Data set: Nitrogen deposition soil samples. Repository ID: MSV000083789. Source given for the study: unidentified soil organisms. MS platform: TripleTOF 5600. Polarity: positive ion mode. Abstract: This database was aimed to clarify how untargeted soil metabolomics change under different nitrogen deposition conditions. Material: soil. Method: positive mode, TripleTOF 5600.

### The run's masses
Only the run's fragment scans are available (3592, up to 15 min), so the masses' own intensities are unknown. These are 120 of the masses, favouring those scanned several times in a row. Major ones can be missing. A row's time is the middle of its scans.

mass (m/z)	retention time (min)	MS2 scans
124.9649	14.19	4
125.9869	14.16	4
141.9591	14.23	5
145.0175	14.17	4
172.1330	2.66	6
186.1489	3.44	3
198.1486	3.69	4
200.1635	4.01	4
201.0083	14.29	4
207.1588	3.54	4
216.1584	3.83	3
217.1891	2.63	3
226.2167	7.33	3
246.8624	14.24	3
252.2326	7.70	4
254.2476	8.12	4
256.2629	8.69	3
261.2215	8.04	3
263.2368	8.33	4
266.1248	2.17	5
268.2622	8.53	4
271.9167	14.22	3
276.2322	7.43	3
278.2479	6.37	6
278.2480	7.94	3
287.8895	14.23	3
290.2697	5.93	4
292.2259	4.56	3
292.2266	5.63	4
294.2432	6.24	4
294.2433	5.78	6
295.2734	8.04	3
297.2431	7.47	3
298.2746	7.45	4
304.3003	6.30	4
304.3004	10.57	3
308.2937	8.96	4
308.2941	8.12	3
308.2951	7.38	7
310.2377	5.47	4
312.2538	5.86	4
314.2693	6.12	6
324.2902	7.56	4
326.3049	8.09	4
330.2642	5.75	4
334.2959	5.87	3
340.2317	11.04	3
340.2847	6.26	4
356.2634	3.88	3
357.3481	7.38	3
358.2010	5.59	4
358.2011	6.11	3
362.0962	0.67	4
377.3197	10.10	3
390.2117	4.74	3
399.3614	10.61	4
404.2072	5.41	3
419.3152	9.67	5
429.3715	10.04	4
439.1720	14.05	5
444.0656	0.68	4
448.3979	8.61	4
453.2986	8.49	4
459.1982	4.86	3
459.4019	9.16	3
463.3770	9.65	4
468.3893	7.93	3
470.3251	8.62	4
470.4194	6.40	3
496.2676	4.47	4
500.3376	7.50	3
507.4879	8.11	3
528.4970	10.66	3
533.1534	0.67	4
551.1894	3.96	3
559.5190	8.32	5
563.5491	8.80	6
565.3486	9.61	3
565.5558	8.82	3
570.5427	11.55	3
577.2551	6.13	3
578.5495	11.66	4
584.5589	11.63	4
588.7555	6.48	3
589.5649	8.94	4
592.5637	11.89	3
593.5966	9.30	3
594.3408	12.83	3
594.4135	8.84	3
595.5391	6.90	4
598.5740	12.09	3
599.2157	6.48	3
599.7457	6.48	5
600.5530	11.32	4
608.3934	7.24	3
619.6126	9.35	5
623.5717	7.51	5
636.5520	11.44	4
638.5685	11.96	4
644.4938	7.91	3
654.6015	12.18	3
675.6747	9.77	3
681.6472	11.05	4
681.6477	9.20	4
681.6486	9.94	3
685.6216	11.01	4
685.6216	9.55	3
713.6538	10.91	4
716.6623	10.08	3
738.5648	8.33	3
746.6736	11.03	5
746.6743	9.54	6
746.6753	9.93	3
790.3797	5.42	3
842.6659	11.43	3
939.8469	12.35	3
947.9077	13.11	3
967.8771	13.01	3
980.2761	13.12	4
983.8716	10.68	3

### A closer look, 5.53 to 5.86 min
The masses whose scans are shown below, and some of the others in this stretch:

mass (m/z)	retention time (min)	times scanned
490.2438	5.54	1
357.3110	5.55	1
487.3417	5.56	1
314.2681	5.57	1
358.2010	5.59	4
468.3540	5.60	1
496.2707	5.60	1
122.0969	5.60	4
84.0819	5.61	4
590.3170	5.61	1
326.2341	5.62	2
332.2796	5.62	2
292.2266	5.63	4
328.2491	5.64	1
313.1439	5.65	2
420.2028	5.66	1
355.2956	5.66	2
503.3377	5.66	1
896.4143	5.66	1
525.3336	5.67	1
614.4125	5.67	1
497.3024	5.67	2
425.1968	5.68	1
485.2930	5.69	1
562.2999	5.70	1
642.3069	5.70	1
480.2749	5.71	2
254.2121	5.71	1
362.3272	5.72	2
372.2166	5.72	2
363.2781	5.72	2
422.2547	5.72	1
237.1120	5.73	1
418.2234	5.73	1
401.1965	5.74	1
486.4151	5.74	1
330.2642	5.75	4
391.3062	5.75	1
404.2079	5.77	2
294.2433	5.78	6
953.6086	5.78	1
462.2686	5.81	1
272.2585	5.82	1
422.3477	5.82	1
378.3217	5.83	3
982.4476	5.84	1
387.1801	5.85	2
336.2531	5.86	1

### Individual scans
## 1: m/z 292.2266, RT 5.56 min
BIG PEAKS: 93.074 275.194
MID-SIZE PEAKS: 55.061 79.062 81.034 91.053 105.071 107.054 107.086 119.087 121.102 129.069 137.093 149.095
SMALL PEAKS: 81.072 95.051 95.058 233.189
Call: The ion is C18H30NO2+. Much of the strong signal is not assigned to this ion.

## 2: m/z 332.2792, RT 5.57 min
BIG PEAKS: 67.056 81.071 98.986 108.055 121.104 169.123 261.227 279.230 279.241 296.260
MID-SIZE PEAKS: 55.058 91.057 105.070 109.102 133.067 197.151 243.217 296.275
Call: Best ion formula, uncertain: C18H38NO4+.

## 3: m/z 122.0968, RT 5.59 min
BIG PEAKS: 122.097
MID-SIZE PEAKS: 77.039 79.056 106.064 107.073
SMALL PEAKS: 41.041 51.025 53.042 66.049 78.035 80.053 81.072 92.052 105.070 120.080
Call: The ion is C8H12N+. A better scan would help confirm this. (p = 0.95).
Annotated peaks: m/z 122.097 C8H12N+ precursor | m/z 106.064 C7H8N+ (CH4 lost) | m/z 105.070 C8H9+ (NH3 lost) | m/z 77.039 C6H5+ (C2H7N lost)

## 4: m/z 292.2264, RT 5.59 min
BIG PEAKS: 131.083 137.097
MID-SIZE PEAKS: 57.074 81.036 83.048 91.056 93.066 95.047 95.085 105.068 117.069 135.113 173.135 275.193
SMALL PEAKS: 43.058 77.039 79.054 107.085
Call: Best ion formula, uncertain: C18H30NO2+. Much of the strong signal is not assigned to this ion.

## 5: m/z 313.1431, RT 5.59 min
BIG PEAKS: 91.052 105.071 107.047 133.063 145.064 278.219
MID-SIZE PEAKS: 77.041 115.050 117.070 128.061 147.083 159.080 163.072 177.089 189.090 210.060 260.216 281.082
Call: Ion C19H21O4+, likely [M+H]+ of C19H20O4; structure open. Much of the strong signal is not assigned to this ion.

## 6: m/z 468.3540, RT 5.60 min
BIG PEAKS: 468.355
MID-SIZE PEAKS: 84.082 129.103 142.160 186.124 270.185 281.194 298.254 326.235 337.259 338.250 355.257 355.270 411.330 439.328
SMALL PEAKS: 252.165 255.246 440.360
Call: Neutral losses: CO to 440.360. Low-mass fragments fit 142.160 C9H20N+, 129.103 C6H13N2O+, 84.082 C5H10N+.

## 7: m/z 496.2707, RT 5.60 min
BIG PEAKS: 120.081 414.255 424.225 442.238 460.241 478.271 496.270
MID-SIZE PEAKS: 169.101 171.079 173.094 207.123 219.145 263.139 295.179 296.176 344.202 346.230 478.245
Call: Neutral losses: 3 H2O to 442.238. Low-mass fragments fit 120.081 C8H10N+.

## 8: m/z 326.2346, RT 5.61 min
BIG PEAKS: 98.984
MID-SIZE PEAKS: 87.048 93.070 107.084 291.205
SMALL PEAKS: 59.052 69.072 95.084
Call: Best ion formula, uncertain: C18H32NO4+. A better scan would help confirm this. Much of the strong signal is not assigned to this ion.

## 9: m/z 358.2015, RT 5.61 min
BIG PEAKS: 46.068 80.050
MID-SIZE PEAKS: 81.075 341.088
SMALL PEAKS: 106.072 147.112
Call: Best ion formula, uncertain: C21H28NO4+. Much of the strong signal is not assigned to this ion.

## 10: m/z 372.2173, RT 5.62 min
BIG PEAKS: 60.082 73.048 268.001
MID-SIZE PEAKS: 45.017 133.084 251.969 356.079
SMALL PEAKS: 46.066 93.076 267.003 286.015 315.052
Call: Low-mass fragments fit 60.082 C3H10N+, 46.066 C2H8N+.

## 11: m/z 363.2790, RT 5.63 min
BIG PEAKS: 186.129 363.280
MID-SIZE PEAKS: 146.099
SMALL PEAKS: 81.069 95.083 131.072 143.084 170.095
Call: Ion C25H35N2+, likely [M+H]+ of C25H34N2; structure open. A better scan would help confirm this. (p = 0.75).
Structure candidates for C25H34N2 [M+H]+, most likely first: Bis(2,6-diisopropylphenyl)carbodiimide, CC(C)c1cccc(C(C)C)c1N=C=Nc1c(C(C)C)cccc1C(C)C, p=0.39 | something else, p=0.61
Annotated peaks: m/z 363.280 C25H35N2+ precursor | m/z 186.129 C13H16N+ | m/z 170.095 C12H12N+ | m/z 143.084 C11H11+ | m/z 81.069 C6H9+

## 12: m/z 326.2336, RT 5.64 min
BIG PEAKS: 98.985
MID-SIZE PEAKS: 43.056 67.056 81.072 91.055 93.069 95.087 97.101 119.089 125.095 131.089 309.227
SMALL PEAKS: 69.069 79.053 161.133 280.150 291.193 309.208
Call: Best ion formula, uncertain: C18H32NO4+. Much of the strong signal is not assigned to this ion.

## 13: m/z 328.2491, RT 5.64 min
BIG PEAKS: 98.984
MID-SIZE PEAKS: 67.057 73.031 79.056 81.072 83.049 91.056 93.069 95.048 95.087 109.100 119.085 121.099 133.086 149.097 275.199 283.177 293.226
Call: Best ion formula, uncertain: C18H34NO4+. Much of the strong signal is not assigned to this ion.

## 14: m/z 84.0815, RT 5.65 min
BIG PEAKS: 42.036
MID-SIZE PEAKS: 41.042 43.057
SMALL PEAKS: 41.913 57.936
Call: Best ion formula, uncertain: C5H10N+. Another ion of the same compound would help confirm this. Much of the strong signal is not assigned to this ion.

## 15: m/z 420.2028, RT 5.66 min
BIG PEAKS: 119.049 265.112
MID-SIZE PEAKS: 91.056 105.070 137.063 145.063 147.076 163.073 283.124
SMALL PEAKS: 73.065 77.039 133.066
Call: Best ion formula, uncertain: C22H30NO7+. Another ion of the same compound would help confirm this. Much of the strong signal is not assigned to this ion.

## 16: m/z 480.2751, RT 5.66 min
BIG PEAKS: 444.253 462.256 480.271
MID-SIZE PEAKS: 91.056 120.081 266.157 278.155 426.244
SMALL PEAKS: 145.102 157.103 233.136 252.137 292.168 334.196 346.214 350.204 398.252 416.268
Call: Best ion formula, uncertain: C29H38NO5+.

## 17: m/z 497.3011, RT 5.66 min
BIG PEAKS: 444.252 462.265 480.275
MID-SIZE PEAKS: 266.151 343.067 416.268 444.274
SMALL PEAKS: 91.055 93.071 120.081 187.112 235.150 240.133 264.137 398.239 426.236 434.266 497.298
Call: Best ion formula, uncertain: C29H41N2O5+. (p = 0.89).
Annotated peaks: m/z 497.298 C29H41N2O5+ precursor | m/z 480.275 C29H38NO5+ (NH3 lost) | m/z 462.265 C29H36NO4+ (H2O + NH3 lost) | m/z 444.274 C26H38NO5+ (C3H3N lost) | m/z 444.252 C29H34NO3+ (2 H2O + NH3 lost) | m/z 434.266 C28H36NO3+ (CH5NO2 lost) | m/z 264.137 C18H18NO+ | m/z 235.150 C18H19+ | m/z 187.112 C13H15O+ | m/z 120.081 C8H10N+ | m/z 93.071 C7H9+ | m/z 91.055 C7H7+

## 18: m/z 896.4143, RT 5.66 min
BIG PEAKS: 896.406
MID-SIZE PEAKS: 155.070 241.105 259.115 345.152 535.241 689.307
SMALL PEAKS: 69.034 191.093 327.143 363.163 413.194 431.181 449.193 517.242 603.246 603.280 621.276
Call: Best ion formula, uncertain: C40H66NO21+. A better scan would help confirm this. (p = 0.89).
Annotated peaks: m/z 896.406 C40H66NO21+ precursor | m/z 621.276 C28H45O15+ | m/z 603.246 C24H43O17+ | m/z 535.241 C24H39O13+ | m/z 431.181 C34H23+ | m/z 363.163 C16H27O9+ | m/z 345.152 C16H25O8+ | m/z 327.143 C16H23O7+ | m/z 241.105 C12H17O5+ | m/z 191.093 C8H15O5+ | m/z 155.070 C8H11O3+ | m/z 69.034 C4H5O+

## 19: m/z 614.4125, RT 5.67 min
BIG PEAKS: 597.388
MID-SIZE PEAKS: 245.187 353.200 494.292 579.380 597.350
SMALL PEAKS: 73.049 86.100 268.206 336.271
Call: Neutral losses: NH3 to 597.388.

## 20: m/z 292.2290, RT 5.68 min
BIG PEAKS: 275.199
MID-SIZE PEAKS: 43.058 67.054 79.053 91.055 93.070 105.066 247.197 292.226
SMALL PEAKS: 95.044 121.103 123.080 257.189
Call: Best ion formula, uncertain: C18H30NO2+. (p = 0.63).
Annotated peaks: m/z 292.226 C18H30NO2+ precursor | m/z 275.199 C18H27O2+ (NH3 lost) | m/z 257.189 C18H25O+ (H2O + NH3 lost) | m/z 123.080 C8H11O+ | m/z 93.070 C7H9+ | m/z 91.055 C7H7+ | m/z 67.054 C5H7+

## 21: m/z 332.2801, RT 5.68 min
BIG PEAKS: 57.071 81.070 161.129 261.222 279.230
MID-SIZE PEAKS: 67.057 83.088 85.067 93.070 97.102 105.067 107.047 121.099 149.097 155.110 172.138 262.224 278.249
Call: Best ion formula, uncertain: C18H38NO4+. (p = 0.58).
Annotated peaks: m/z 279.230 C18H31O2+ (2 H2O + NH3 lost) | m/z 278.249 C18H32NO+ (3 H2O lost) | m/z 261.222 C18H29O+ | m/z 149.097 C10H13O+ | m/z 97.102 C7H13+ | m/z 93.070 C7H9+ | m/z 81.070 C6H9+ | m/z 57.071 C4H9+

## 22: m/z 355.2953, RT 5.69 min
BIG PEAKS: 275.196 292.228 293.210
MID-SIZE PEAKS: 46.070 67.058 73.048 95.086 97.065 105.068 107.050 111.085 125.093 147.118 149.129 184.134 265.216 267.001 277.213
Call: Best ion formula, uncertain: C20H39N2O3+. Another ion of the same compound would help confirm this. (p = 0.55).
Annotated peaks: m/z 292.228 C18H30NO2+ | m/z 265.216 C17H29O2+ (C3H10N2O lost) | m/z 184.134 C10H18NO2+ | m/z 149.129 C6H17N2O2+ | m/z 147.118 C11H15+ | m/z 107.050 C7H7O+ | m/z 105.068 C8H9+ | m/z 97.065 C6H9O+ | m/z 95.086 C7H11+

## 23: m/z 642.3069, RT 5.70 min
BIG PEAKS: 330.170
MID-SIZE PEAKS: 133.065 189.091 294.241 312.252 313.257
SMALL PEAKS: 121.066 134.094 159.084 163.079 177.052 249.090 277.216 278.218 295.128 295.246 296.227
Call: Elutes with scan 5, and together they fit one molecule, C19H20O4, as [M+H]+ there and [2M+NH4]+ here. That would make the ion C38H44NO8+.
Annotated peaks: m/z 330.170 C19H24NO4+ | m/z 312.252 C18H34NO3+ | m/z 294.241 C18H32NO2+ | m/z 277.216 C18H29O2+ | m/z 249.090 C17H13O2+ | m/z 189.091 C12H13O2+ | m/z 133.065 C9H9O+ | m/z 121.066 C8H9O+

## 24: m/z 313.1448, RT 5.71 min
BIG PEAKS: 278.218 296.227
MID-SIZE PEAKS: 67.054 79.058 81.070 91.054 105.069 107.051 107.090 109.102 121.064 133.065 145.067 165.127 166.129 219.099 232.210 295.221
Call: The ion is C19H21O4+. A better scan would help confirm this. Much of the strong signal is not assigned to this ion.

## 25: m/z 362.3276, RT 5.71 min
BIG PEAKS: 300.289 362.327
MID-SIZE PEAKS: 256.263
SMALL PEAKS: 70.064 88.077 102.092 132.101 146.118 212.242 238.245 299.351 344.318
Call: Tentatively CCCCCCCCCCCCN(CCOCCO)CCOCCO or a related isomer (C20H43NO4, [M+H]+). (p = 0.54).
Annotated peaks: m/z 362.327 C20H44NO4+ precursor | m/z 344.318 C20H42NO3+ (H2O lost) | m/z 300.289 C18H38NO2+ (C2H6O2 lost) | m/z 256.263 C16H34NO+ | m/z 146.118 C7H16NO2+ | m/z 132.101 C6H14NO2+ | m/z 102.092 C5H12NO+ | m/z 88.077 C4H10NO+ | m/z 70.064 C4H8N+

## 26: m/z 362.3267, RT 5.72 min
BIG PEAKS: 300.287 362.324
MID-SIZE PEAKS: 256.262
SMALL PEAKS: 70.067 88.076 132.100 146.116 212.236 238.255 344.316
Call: Tentatively CCCCCCCCCCCCN(CCOCCO)CCOCCO or a related isomer (C20H43NO4, [M+H]+). (p = 0.55). Likely class: Organonitrogen compounds.
Annotated peaks: m/z 362.324 C20H44NO4+ precursor | m/z 344.316 C20H42NO3+ (H2O lost) | m/z 300.287 C18H38NO2+ (C2H6O2 lost) | m/z 256.262 C16H34NO+ | m/z 212.236 C14H30N+ | m/z 146.116 C7H16NO2+ | m/z 88.076 C4H10NO+

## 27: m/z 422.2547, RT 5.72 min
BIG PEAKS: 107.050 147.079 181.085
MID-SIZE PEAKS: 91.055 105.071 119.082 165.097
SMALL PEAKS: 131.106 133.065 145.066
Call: Ion C23H36NO6+, likely [M+NH4]+ of C23H32O6; structure open. (p = 0.81).
Annotated peaks: m/z 181.085 C10H13O3+ | m/z 145.066 C10H9O+ | m/z 133.065 C9H9O+ | m/z 131.106 C7H15O2+ | m/z 107.050 C7H7O+ | m/z 105.071 C8H9+ | m/z 91.055 C7H7+

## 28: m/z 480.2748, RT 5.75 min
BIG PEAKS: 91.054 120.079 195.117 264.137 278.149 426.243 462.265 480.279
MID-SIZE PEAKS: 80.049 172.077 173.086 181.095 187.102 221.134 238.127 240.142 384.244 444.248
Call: Best ion formula, uncertain: C29H38NO5+. (p = 0.83).
Structure candidates for C29H37NO5 [M+H]+, most likely first: Cytochalazin Z2, CC1CC=CC2C=C(CO)C(C)C3C(Cc4ccccc4)N=C(O)C23OC(=O)C=CC(O)CCC1, p=0.14 | Cytochalasin F, CC1CC=CC2C3OC3(C)C(C)C3C(Cc4ccccc4)NC(=O)C23OC(=O)C=CC(O)CCC1, p=0.09 | something else, p=0.77
Annotated peaks: m/z 480.279 C29H38NO5+ precursor | m/z 462.265 C29H36NO4+ (H2O lost) | m/z 426.243 C29H32NO2+ (3 H2O lost) | m/z 264.137 C18H18NO+ | m/z 221.134 C17H17+ | m/z 195.117 C15H15+ | m/z 172.077 C11H10NO+ | m/z 120.079 C8H10N+ | m/z 91.054 C7H7+ | m/z 80.049 C5H6N+

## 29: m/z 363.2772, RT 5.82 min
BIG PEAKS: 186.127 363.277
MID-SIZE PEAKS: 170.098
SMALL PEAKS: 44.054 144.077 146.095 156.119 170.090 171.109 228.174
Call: Tentatively Bis(2,6-diisopropylphenyl)carbodiimide, CC(C)c1cccc(C(C)C)c1N=C=Nc1c(C(C)C)cccc1C(C)C or a related isomer (C25H34N2, [M+H]+). (p = 0.67).
Structure candidates for C25H34N2 [M+H]+, most likely first: Bis(2,6-diisopropylphenyl)carbodiimide, CC(C)c1cccc(C(C)C)c1N=C=Nc1c(C(C)C)cccc1C(C)C, p=0.33 | N,N'-bis[2,3-di(propan-2-yl)phenyl]methanediimine, CC(C)c1cccc(N=C=Nc2cccc(C(C)C)c2C(C)C)c1C(C)C, p=0.05 | N,N'-bis[2,4-di(propan-2-yl)phenyl]methanediimine, CC(C)c1ccc(N=C=Nc2ccc(C(C)C)cc2C(C)C)c(C(C)C)c1, p=0.05 | something else, p=0.57
Annotated peaks: m/z 363.277 C25H35N2+ precursor | m/z 228.174 C16H22N+ | m/z 186.127 C13H16N+ | m/z 170.098 C12H12N+ | m/z 146.095 C10H12N+

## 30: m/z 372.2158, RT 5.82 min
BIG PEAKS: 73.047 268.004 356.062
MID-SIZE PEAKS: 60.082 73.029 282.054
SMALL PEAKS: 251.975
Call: The ion is C22H30NO4+. Another ion of the same compound would help confirm this. Much of the strong signal is not assigned to this ion.

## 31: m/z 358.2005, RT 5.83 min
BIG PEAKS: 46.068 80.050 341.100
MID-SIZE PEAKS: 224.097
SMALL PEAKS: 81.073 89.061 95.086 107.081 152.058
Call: Best ion formula, uncertain: C21H28NO4+. Much of the strong signal is not assigned to this ion.

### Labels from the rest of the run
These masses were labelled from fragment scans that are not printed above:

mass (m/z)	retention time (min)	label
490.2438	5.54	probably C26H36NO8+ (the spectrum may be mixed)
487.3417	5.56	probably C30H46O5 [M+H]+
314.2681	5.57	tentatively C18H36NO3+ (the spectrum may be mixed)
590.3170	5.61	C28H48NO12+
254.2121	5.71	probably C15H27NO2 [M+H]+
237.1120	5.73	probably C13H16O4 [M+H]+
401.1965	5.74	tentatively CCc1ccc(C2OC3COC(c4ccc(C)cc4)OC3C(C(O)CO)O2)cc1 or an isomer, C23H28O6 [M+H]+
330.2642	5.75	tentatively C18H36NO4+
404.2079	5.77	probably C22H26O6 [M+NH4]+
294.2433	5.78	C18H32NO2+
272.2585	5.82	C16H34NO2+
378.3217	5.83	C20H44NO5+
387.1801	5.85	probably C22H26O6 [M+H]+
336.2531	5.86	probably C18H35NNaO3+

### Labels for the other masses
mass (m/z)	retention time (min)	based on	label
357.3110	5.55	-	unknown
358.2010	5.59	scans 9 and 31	tentatively C21H28NO4+ (the spectrum may be mixed)
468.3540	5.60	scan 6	unknown
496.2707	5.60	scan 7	unknown
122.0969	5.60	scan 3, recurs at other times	probably C8H12N+ (perhaps background, or a peak's tail)
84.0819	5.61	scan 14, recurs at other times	tentatively C5H10N+ (the spectrum may be mixed) (perhaps background, or a peak's tail)
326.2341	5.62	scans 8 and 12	tentatively C18H32NO4+ (the spectrum may be mixed)
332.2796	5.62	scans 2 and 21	tentatively C18H38NO4+
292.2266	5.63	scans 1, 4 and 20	probably C18H30NO2+ (the spectrum may be mixed)
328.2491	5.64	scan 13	tentatively C18H34NO4+ (the spectrum may be mixed)
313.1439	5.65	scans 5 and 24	probably C19H20O4 [M+H]+ (the spectrum may be mixed)
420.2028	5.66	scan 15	tentatively C22H30NO7+ (the spectrum may be mixed)
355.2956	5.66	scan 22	tentatively C20H39N2O3+
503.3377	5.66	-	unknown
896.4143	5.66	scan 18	tentatively C40H66NO21+
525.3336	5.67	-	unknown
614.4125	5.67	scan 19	unknown
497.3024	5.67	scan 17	tentatively C29H41N2O5+
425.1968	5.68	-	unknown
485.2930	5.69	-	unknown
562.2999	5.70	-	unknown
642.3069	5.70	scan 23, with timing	probably [2M+NH4]+ of the molecule that gives 313.1439 (C19H20O4)
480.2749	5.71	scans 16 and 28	tentatively C29H38NO5+
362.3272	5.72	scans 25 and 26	tentatively CCCCCCCCCCCCN(CCOCCO)CCOCCO or an isomer, C20H43NO4 [M+H]+, usually a lab contaminant
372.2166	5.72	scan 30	probably C22H30NO4+ (the spectrum may be mixed)
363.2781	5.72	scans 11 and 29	tentatively Bis(2,6-diisopropylphenyl)carbodiimide or an isomer, C25H34N2 [M+H]+, usually a lab contaminant
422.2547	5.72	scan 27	probably C23H32O6 [M+NH4]+
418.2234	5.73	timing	probably [M+NH4]+ of the molecule that gives 401.1965 (C23H28O6)
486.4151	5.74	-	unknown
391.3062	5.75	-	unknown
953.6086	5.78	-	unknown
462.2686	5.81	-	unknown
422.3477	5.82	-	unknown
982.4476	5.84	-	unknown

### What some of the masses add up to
- At 5.65 min, 2 masses probably come from one molecule, C19H20O4: 313.1439 [M+H]+ and 642.3069 [2M+NH4]+.
- At 5.74 min, 2 masses probably come from one molecule, tentatively CCc1ccc(C2OC3COC(c4ccc(C)cc4)OC3C(C(O)CO)O2)cc1 or an isomer (C23H28O6): 401.1965 [M+H]+ and 418.2234 [M+NH4]+.